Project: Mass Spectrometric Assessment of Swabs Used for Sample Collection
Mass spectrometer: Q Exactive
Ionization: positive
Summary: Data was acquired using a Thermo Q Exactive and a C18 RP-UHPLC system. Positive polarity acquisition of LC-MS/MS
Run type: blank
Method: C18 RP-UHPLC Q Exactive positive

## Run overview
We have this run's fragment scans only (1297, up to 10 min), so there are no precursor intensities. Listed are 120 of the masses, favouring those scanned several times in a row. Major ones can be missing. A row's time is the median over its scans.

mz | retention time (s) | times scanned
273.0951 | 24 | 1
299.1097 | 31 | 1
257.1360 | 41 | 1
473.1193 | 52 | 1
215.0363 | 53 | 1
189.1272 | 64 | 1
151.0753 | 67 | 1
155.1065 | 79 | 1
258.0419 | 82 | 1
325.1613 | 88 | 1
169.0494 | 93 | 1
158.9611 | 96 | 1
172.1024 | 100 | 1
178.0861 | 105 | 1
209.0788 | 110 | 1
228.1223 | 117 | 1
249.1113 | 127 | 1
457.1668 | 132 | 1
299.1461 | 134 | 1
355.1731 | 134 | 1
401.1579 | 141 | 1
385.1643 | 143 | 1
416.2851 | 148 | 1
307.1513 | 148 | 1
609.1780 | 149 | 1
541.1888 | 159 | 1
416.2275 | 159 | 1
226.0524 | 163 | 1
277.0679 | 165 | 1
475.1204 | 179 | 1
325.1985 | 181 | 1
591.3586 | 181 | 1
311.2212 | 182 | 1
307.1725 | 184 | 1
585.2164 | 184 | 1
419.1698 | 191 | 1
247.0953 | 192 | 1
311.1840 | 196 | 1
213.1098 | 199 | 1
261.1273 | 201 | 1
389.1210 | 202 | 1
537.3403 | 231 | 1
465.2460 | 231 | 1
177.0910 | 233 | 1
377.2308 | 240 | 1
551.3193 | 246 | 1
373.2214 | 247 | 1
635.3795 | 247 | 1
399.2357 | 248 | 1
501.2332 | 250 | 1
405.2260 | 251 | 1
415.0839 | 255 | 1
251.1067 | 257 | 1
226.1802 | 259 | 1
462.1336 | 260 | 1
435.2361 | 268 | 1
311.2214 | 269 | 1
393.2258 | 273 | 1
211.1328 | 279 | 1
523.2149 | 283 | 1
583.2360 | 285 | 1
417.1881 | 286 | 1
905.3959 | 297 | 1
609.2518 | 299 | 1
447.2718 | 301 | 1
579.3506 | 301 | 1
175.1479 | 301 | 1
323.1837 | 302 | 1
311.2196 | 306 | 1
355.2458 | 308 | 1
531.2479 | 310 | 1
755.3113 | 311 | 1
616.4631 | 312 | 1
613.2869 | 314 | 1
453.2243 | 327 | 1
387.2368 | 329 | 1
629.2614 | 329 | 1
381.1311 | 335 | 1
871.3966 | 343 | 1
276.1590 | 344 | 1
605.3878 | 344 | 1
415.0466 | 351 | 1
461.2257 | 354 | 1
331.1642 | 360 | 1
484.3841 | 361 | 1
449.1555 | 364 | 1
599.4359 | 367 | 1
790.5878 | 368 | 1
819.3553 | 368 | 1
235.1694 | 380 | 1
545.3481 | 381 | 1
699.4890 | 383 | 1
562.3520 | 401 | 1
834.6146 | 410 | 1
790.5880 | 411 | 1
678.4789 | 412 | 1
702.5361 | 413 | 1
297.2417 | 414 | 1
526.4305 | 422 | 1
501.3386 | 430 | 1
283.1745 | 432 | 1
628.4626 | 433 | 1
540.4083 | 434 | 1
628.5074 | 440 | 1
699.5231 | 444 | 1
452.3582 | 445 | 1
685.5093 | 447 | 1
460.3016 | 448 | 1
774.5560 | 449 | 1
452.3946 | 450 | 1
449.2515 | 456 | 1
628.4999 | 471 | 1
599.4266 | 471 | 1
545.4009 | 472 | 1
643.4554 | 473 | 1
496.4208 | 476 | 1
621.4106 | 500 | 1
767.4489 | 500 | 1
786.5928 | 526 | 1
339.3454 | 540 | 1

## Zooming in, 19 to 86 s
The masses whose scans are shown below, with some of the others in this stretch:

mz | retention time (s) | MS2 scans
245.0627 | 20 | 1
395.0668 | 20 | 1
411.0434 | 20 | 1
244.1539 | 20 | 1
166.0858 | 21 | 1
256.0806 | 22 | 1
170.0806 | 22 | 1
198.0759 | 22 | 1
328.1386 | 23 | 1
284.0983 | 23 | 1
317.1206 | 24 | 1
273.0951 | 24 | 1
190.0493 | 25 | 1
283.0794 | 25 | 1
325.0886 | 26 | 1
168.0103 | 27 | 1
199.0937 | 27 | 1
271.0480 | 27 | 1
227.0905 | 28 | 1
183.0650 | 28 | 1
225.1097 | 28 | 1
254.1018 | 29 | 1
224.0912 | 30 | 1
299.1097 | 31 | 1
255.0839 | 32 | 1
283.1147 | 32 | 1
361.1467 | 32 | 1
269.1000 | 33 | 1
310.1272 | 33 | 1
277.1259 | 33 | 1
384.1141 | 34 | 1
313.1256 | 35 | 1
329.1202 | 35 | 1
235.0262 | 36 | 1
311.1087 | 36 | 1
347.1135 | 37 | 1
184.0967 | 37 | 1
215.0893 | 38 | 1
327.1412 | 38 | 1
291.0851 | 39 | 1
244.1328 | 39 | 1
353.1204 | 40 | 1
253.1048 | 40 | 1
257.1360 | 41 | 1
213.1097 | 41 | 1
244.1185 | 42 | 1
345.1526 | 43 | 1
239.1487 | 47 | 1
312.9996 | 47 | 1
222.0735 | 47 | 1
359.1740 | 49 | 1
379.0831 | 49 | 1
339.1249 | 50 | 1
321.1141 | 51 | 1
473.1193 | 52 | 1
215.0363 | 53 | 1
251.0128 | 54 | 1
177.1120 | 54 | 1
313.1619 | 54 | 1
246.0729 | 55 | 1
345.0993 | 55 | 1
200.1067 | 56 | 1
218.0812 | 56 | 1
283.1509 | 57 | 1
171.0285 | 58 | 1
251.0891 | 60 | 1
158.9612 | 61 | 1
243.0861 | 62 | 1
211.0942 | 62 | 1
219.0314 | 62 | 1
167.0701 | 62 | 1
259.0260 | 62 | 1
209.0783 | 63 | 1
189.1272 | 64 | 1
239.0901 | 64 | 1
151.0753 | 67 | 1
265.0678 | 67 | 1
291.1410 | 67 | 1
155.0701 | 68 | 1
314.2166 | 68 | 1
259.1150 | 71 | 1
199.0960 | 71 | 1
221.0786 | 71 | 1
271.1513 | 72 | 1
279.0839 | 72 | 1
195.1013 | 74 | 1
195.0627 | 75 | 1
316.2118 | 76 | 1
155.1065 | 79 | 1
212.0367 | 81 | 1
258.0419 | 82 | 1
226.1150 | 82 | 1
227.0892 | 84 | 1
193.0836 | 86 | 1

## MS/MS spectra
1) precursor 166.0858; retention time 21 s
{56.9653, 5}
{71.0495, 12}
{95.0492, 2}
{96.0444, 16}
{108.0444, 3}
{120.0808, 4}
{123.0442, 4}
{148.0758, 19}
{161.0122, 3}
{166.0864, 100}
Ion formula C9H12NO2+; adduct and structure open.
Peaks:
71.0495 C4H7O+ loss of C5H5NO
95.0492 C6H7O+ loss of C3H5NO
96.0444 C5H6NO+ loss of C4H6O
108.0444 C6H6NO+ loss of C3H6O
120.0808 C8H10N+ loss of CH2O2
123.0442 C7H7O2+ loss of C2H5N
148.0758 C9H10NO+ loss of H2O
166.0864 precursor

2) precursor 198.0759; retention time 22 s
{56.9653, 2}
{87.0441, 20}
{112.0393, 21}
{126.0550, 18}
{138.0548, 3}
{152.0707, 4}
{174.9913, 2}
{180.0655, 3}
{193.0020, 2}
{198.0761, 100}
Ion formula C9H12NO4+; adduct and structure open.
Peaks:
87.0441 C4H7O2+ loss of C5H5NO2
112.0393 C5H6NO2+ loss of C4H6O2
126.0550 C6H8NO2+ loss of C3H4O2
138.0548 C7H8NO2+ loss of C2H4O2
152.0707 C8H10NO2+ loss of CH2O2
180.0655 C9H10NO3+ loss of H2O
198.0761 precursor

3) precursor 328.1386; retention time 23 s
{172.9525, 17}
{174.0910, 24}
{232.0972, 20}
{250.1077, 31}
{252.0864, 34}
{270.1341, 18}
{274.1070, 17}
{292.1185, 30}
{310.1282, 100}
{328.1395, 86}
Likely formula C15H21NO7 ([M+H]+, ion C15H22NO7+).
Peaks:
174.0910 C11H12NO+ loss of C4H10O6
232.0972 C13H14NO3+
250.1077 C13H16NO4+ loss of C2H6O3
252.0864 C12H14NO5+ loss of C3H8O2
270.1341 C13H20NO5+ loss of C2H2O2
274.1070 C15H16NO4+ loss of 3 H2O
292.1185 C15H18NO5+ loss of 2 H2O
310.1282 C15H20NO6+ loss of H2O
328.1395 precursor

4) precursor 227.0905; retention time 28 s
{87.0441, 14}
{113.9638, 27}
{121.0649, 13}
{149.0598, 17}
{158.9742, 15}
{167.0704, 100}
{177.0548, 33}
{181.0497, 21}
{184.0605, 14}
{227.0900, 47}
Likely formula C11H14O5 ([M+H]+, ion C11H15O5+).
Peaks:
87.0441 C4H7O2+ loss of C7H8O3
121.0649 C8H9O+ loss of C3H6O4
149.0598 C9H9O2+ loss of C2H6O3
167.0704 C9H11O3+ loss of C2H4O2
177.0548 C10H9O3+
181.0497 C9H9O4+ loss of C2H6O
227.0900 precursor

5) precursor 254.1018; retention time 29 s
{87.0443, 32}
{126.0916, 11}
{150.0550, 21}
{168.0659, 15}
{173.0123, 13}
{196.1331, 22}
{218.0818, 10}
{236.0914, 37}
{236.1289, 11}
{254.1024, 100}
Ion formula C12H16NO5+; adduct and structure open.
Candidates for C12H15NO5 [M+H]+, with the chance of each:
0.10 O=C(O)CCCN1C(=O)C2C3CCC(O3)C2C1=O
0.90 something else
Peaks:
87.0443 C4H7O2+ loss of C8H9NO3
126.0916 C7H12NO+ loss of C5H4O4
150.0550 C8H8NO2+ loss of C4H8O3
168.0659 C8H10NO3+ loss of C4H6O2
218.0818 C12H12NO3+ loss of 2 H2O
236.0914 C12H14NO4+ loss of H2O
254.1024 precursor

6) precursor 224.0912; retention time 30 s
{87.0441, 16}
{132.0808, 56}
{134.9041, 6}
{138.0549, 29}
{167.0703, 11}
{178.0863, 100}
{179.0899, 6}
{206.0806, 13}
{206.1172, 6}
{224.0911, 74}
Ion formula C11H14NO4+; adduct and structure open.
Peaks:
87.0441 C4H7O2+ loss of C7H7NO2
132.0808 C9H10N+ loss of C2H4O4
138.0549 C7H8NO2+ loss of C4H6O2
167.0703 C9H11O3+ loss of C2H3NO
178.0863 C10H12NO2+ loss of CH2O2
206.0806 C11H12NO3+ loss of H2O
224.0911 precursor

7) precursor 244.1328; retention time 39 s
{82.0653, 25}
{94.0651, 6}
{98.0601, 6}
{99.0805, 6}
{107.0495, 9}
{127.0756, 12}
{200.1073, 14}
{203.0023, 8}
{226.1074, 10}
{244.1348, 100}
Ion formula C15H18NO2+; adduct and structure open.
Peaks:
82.0653 C5H8N+ loss of C10H10O2
94.0651 C6H8N+ loss of C9H10O2
98.0601 C5H8NO+ loss of C10H10O
99.0805 C6H11O+ loss of C9H7NO
107.0495 C7H7O+ loss of C8H11NO
127.0756 C7H11O2+ loss of C8H7N
200.1073 C13H14NO+ loss of C2H4O
244.1348 precursor

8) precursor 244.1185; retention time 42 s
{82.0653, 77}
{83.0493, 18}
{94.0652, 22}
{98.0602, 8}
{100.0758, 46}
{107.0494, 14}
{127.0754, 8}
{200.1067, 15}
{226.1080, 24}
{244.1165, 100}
Neutral losses: H2O to 226.1080, C6H10O4 to 98.0602, C6H10O5 to 82.0653. Formula candidates: C11H18NO5+, score 0.85. If right, neutral C11H17NO5, [M+H]+. Under C11H18NO5+: fragments: 226.1080 C11H16NO4+, 127.0754 C7H11O2+, 107.0494 C7H7O+, 100.0758 C5H10NO+, 98.0602 C5H8NO+, 94.0652 C6H8N+, 83.0493 C5H7O+, 82.0653 C5H8N+. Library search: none.

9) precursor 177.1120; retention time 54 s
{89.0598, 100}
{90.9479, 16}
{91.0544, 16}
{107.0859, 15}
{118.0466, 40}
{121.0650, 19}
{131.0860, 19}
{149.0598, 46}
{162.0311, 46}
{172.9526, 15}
Ion formula C8H17O4+; adduct and structure open.

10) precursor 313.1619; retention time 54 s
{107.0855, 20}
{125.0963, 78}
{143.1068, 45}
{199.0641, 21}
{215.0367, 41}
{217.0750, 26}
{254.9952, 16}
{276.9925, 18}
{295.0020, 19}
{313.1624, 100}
By mass alone: 143.1068 C8H15O2+, 125.0963 C8H13O+, 107.0855 C8H11+. Formula: undetermined. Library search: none.

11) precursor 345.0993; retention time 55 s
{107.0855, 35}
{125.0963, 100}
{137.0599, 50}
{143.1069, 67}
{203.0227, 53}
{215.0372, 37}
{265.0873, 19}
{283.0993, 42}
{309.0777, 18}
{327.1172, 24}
By mass alone: 143.1069 C8H15O2+, 125.0963 C8H13O+, 107.0855 C8H11+. Formula: undetermined. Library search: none.

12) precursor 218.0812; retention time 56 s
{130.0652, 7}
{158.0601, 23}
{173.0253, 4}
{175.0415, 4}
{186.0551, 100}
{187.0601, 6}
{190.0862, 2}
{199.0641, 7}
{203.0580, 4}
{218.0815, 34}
Likely formula C12H11NO3 ([M+H]+, ion C12H12NO3+).
Peaks:
130.0652 C9H8N+ loss of C3H4O3
158.0601 C10H8NO+ loss of C2H4O2
186.0551 C11H8NO2+ loss of CH4O
218.0815 precursor

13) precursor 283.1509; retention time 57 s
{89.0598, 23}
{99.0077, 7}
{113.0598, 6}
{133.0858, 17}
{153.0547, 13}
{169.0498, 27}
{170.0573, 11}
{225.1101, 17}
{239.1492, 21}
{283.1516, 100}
Ion formula probably C13H24NaO5+. The call may need more than this one scan.
Peaks:
89.0598 C4H9O2+ loss of C9H15NaO3
99.0077 C4H3O3+
113.0598 C6H9O2+ loss of C7H15NaO3
133.0858 C6H13O3+ loss of C7H11NaO2
153.0547 C8H9O3+
225.1101 C10H18NaO4+ loss of C3H6O
283.1516 precursor

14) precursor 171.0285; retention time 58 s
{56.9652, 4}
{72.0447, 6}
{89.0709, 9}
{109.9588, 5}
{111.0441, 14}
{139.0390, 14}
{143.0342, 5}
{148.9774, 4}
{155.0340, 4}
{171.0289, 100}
Likely formula C7H6O5 ([M+H]+, ion C7H7O5+).

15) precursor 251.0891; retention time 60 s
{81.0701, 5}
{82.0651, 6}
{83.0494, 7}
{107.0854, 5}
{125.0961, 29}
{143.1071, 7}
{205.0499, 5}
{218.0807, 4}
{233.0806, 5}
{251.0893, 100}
By mass alone: 143.1071 C8H15O2+, 125.0961 C8H13O+, 107.0854 C8H11+, 83.0494 C5H7O+, 82.0651 C5H8N+, 81.0701 C6H9+. Formula: undetermined. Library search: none.

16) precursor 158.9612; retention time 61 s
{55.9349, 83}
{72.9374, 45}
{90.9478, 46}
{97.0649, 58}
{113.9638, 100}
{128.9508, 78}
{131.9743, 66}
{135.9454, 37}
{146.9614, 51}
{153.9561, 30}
Likely inorganic or metal-containing ion.

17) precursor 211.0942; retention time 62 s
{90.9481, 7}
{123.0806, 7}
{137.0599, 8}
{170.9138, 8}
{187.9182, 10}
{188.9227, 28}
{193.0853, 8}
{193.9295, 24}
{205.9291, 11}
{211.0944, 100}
Ion formula probably C9H16NaO4+. The call may need more than this one scan.

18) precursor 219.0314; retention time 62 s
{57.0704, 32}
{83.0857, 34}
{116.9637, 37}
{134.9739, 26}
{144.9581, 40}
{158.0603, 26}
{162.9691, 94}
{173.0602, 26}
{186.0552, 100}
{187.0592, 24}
Probably not a sample metabolite as such: iron adduct ion, FeC7H15O4+.

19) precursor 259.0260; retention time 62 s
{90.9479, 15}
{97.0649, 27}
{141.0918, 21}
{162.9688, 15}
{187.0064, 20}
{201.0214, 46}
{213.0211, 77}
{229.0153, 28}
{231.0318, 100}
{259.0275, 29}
Probably not a sample metabolite as such: iron adduct ion, FeC9H15O5+.

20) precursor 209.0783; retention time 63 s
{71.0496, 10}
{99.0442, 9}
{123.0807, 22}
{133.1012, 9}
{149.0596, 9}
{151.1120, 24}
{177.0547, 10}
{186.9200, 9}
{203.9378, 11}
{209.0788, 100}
Ion formula probably C9H14NaO4+.

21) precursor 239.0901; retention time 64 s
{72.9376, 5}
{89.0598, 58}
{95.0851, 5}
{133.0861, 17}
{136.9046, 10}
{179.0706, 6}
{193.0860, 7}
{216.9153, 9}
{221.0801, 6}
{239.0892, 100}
Neutral losses: H2O to 221.0801, CH2O2 to 193.0860. Formula candidates: C12H15O5+, score 0.86. If right, neutral C12H14O5, [M+H]+. Under C12H15O5+: peaks explained: 221.0801 C12H13O4+, 193.0860 C11H13O3+, 179.0706 C10H11O3+, 95.0851 C7H11+, 89.0598 C4H9O2+. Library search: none.

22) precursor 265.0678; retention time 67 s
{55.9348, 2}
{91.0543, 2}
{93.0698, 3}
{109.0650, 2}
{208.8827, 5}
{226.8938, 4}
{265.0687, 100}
Ion formula C11H14NaO6+; adduct and structure open. This ion alone may not settle the call.

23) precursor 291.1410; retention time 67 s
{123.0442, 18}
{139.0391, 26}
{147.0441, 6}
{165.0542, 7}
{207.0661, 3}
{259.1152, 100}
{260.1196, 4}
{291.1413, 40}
Neutral losses: CH4O to 259.1152. By mass alone: 123.0442 C7H7O2+. Formula candidates: C11H24NaO7+, score 0.42. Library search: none.

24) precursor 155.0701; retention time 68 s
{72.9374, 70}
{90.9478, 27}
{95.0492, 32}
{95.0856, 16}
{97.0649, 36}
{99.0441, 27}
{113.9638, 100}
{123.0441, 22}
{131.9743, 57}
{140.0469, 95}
Likely formula C8H10O3 ([M+H]+, ion C8H11O3+).

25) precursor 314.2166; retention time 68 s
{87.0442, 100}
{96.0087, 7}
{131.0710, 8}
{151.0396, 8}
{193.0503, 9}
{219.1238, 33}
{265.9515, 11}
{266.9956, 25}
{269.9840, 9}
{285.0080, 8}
By mass alone: 96.0087 C4H2NO2+, 87.0442 C4H7O2+. Formula: undetermined. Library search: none.

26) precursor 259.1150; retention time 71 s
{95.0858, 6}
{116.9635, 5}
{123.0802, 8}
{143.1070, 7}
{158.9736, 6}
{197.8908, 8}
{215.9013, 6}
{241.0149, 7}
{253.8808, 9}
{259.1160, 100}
Ion formula probably C10H20NaO6+. This ion alone may not settle the call.

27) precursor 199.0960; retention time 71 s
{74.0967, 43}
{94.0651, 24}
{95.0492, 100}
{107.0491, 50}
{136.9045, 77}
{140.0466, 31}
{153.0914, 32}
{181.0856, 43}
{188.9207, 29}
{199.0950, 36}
Likely formula C10H14O4 ([M+H]+, ion C10H15O4+). This scan alone may not settle the call.
Peaks:
95.0492 C6H7O+ loss of C4H8O3
107.0491 C7H7O+ loss of C3H8O3
140.0466 C7H8O3+•
153.0914 C9H13O2+ loss of CH2O2
181.0856 C10H13O3+ loss of H2O
199.0950 precursor

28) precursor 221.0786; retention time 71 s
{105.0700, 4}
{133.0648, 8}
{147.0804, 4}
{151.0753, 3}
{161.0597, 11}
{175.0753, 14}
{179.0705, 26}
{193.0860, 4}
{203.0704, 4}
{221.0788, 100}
Appears at about the same time as scan 27, and the two masses fit one molecule, C10H14O4, as [M+H]+ there and [M+Na]+ here. The ion is then C10H14NaO4+.
Peaks:
105.0700 C8H9+ loss of C2H5NaO4
133.0648 C9H9O+
147.0804 C10H11O+
151.0753 C9H11O2+ loss of CH3NaO2
161.0597 C10H9O2+
179.0705 C10H11O3+
221.0788 precursor

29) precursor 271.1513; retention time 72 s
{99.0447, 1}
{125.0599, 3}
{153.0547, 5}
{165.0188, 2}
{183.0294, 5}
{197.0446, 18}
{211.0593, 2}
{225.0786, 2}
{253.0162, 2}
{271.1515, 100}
Formula: undetermined. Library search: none.

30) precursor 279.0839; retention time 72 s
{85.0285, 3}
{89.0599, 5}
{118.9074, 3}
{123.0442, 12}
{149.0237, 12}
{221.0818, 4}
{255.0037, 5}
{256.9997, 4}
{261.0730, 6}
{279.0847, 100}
Ion formula probably C12H16NaO6+.
Peaks:
85.0285 C4H5O2+ loss of C8H11NaO4
89.0599 C4H9O2+ loss of C8H7NaO4
123.0442 C7H7O2+ loss of C5H9NaO4
149.0237 C8H5O3+
221.0818 C12H13O4+
261.0730 C12H14NaO5+ loss of H2O
279.0847 precursor

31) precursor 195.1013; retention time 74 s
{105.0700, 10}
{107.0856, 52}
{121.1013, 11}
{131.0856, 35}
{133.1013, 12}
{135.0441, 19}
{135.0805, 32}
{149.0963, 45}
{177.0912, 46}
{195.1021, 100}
Likely formula C11H14O3 ([M+H]+, ion C11H15O3+).
Candidates for C11H14O3 [M+H]+, with the chance of each:
0.19 Galiellalactone, CC1C=C2C(=O)OC3CCC(C1)C23O
0.06 Dehydrololiolide, (R)-, CC1(C)CC(=O)CC2(C)OC(=O)C=C12
0.04 4a,5-dimethyl-4,5,6,7-tetrahydroisochromene-1,3-dione, CC1CCC=C2C(=O)OC(=O)CC21C
0.03 8-methyl-2-oxatricyclo[6.3.0.01,5]undecane-3,9-dione, CC12CCC3CC(=O)OC31CCC2=O
0.68 something else
Peaks:
105.0700 C8H9+ loss of C3H6O3
107.0856 C8H11+ loss of C3H4O3
121.1013 C9H13+ loss of C2H2O3
131.0856 C10H11+ loss of CH2O2 + H2O
133.1013 C10H13+ loss of CH2O3
135.0441 C8H7O2+ loss of C3H8O
135.0805 C9H11O+ loss of C2H4O2
149.0963 C10H13O+ loss of CH2O2
177.0912 C11H13O2+ loss of H2O
195.1021 precursor

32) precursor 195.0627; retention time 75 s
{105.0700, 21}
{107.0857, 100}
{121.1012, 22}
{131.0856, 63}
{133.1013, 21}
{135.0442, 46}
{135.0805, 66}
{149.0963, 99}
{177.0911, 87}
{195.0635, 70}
Formula: undetermined. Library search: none.

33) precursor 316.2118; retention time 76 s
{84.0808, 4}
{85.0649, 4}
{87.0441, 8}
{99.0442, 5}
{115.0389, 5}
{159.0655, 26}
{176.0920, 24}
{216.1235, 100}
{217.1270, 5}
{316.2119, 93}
[M+H]+ of C16H29NO5; best candidate, uncertain: COC(=O)CCC(=O)OCCN1C(C)(C)CC(O)CC1(C)C.
Candidates for C16H29NO5 [M+H]+, with the chance of each:
0.64 COC(=O)CCC(=O)OCCN1C(C)(C)CC(O)CC1(C)C
0.06 C=C(CC(=O)OC)OOCCN1C(C)(C)CC(O)CC1(C)C
0.03 COC(=O)CCC(=O)OCCN1C(C)(C)CCC(O)C1(C)C
0.27 something else
Peaks:
84.0808 C5H10N+
85.0649 C5H9O+
87.0441 C4H7O2+
99.0442 C5H7O2+
115.0389 C5H7O3+
159.0655 C7H11O4+ loss of C9H19NO
176.0920 C7H14NO4+ loss of C9H16O
216.1235 C10H18NO4+ loss of C6H12O
316.2119 precursor

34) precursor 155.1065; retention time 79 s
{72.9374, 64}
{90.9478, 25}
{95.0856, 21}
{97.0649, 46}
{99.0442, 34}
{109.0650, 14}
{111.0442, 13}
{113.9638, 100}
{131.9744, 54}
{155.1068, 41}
Likely formula C9H14O2 ([M+H]+, ion C9H15O2+). Some main peaks are unassigned, so the spectrum may be mixed.

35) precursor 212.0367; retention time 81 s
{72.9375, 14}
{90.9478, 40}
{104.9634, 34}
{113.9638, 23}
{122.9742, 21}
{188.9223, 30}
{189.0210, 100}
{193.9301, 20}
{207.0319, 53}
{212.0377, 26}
Probably not a sample metabolite as such: iron adduct ion, FeC8H14NO2+.

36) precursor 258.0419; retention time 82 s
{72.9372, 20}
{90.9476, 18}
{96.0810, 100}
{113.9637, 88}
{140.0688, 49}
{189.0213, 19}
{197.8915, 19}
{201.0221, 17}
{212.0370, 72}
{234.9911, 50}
Neutral losses: CH2O2 to 212.0370. By mass alone: 96.0810 C6H10N+. Formula: undetermined. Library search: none.

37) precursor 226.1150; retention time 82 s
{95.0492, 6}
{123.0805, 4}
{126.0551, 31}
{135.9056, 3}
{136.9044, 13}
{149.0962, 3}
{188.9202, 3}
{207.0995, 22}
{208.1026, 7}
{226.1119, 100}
By mass alone: 149.0962 C10H13O+. Formula: undetermined. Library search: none.

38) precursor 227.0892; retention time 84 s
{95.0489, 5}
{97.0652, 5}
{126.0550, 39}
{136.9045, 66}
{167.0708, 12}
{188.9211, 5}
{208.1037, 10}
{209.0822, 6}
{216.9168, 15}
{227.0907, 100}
By mass alone: 97.0652 C6H9O+. Formula: undetermined. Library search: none.

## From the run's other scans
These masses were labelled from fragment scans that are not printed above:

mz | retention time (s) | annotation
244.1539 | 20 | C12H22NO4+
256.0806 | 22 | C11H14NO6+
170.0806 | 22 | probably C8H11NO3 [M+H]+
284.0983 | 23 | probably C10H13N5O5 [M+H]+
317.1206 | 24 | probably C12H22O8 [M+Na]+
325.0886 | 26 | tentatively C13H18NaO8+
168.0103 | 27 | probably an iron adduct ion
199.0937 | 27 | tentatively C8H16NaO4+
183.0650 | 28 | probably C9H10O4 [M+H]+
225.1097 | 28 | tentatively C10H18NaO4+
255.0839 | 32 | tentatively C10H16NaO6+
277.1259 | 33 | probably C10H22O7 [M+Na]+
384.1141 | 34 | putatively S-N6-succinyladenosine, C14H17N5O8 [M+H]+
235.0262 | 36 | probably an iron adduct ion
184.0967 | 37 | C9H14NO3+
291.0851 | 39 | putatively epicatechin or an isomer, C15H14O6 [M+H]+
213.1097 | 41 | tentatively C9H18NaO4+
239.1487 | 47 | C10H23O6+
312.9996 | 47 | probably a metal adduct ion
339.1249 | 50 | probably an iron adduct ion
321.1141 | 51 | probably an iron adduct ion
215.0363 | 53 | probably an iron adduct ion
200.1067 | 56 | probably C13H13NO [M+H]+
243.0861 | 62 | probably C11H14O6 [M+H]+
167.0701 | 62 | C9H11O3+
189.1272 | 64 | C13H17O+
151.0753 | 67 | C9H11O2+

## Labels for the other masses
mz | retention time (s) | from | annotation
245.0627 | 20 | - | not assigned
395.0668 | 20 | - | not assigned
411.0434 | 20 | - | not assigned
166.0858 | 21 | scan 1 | C9H12NO2+
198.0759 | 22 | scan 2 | C9H12NO4+
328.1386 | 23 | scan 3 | probably C15H21NO7 [M+H]+
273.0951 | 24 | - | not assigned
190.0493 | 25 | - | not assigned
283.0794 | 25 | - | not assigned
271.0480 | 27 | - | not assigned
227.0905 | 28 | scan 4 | probably C11H14O5 [M+H]+
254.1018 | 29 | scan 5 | C12H16NO5+
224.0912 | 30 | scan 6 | C11H14NO4+
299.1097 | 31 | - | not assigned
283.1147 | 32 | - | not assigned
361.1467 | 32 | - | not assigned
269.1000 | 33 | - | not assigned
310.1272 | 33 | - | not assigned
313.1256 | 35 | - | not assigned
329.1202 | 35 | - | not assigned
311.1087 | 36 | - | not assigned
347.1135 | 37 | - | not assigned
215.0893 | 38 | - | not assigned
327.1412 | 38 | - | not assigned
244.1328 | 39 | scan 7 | C15H18NO2+
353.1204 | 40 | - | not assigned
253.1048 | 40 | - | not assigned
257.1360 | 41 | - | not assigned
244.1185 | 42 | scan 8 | not assigned
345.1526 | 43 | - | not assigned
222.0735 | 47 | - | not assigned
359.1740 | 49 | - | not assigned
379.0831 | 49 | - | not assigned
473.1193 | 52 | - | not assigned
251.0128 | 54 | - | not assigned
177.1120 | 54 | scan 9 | probably C8H17O4+
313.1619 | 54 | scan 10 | not assigned
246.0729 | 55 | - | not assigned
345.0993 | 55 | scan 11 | not assigned
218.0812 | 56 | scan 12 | probably C12H11NO3 [M+H]+
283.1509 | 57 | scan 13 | tentatively C13H24NaO5+
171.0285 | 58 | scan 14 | probably C7H6O5 [M+H]+
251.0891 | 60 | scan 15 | not assigned
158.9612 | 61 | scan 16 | probably an inorganic or metal-containing ion
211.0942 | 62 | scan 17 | tentatively C9H16NaO4+
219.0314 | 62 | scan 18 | probably an iron adduct ion
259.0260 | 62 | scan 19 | probably an iron adduct ion
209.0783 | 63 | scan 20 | tentatively C9H14NaO4+
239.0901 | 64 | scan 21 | not assigned
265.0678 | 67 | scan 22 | probably C11H14NaO6+
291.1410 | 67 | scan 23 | not assigned
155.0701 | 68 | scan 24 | probably C8H10O3 [M+H]+
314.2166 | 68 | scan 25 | not assigned
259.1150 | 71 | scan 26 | tentatively C10H20NaO6+
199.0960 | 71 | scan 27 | probably C10H14O4 [M+H]+
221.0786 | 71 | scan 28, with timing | probably [M+Na]+ of the molecule that gives 199.0960 (C10H14O4)
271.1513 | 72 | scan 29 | not assigned
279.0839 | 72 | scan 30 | tentatively C12H16NaO6+
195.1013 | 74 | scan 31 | probably C11H14O3 [M+H]+
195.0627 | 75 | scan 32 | not assigned
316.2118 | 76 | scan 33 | tentatively COC(=O)CCC(=O)OCCN1C(C)(C)CC(O)CC1(C)C, C16H29NO5 [M+H]+, usually a lab contaminant
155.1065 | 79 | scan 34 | probably C9H14O2 [M+H]+ (the spectrum may be mixed)
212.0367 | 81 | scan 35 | probably an iron adduct ion
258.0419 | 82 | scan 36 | not assigned
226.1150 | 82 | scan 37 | not assigned
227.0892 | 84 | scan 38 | not assigned
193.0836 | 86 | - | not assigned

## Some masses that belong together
- At 71 s, 2 masses probably come from one molecule, C10H14O4: 199.0960 [M+H]+ and 221.0786 [M+Na]+.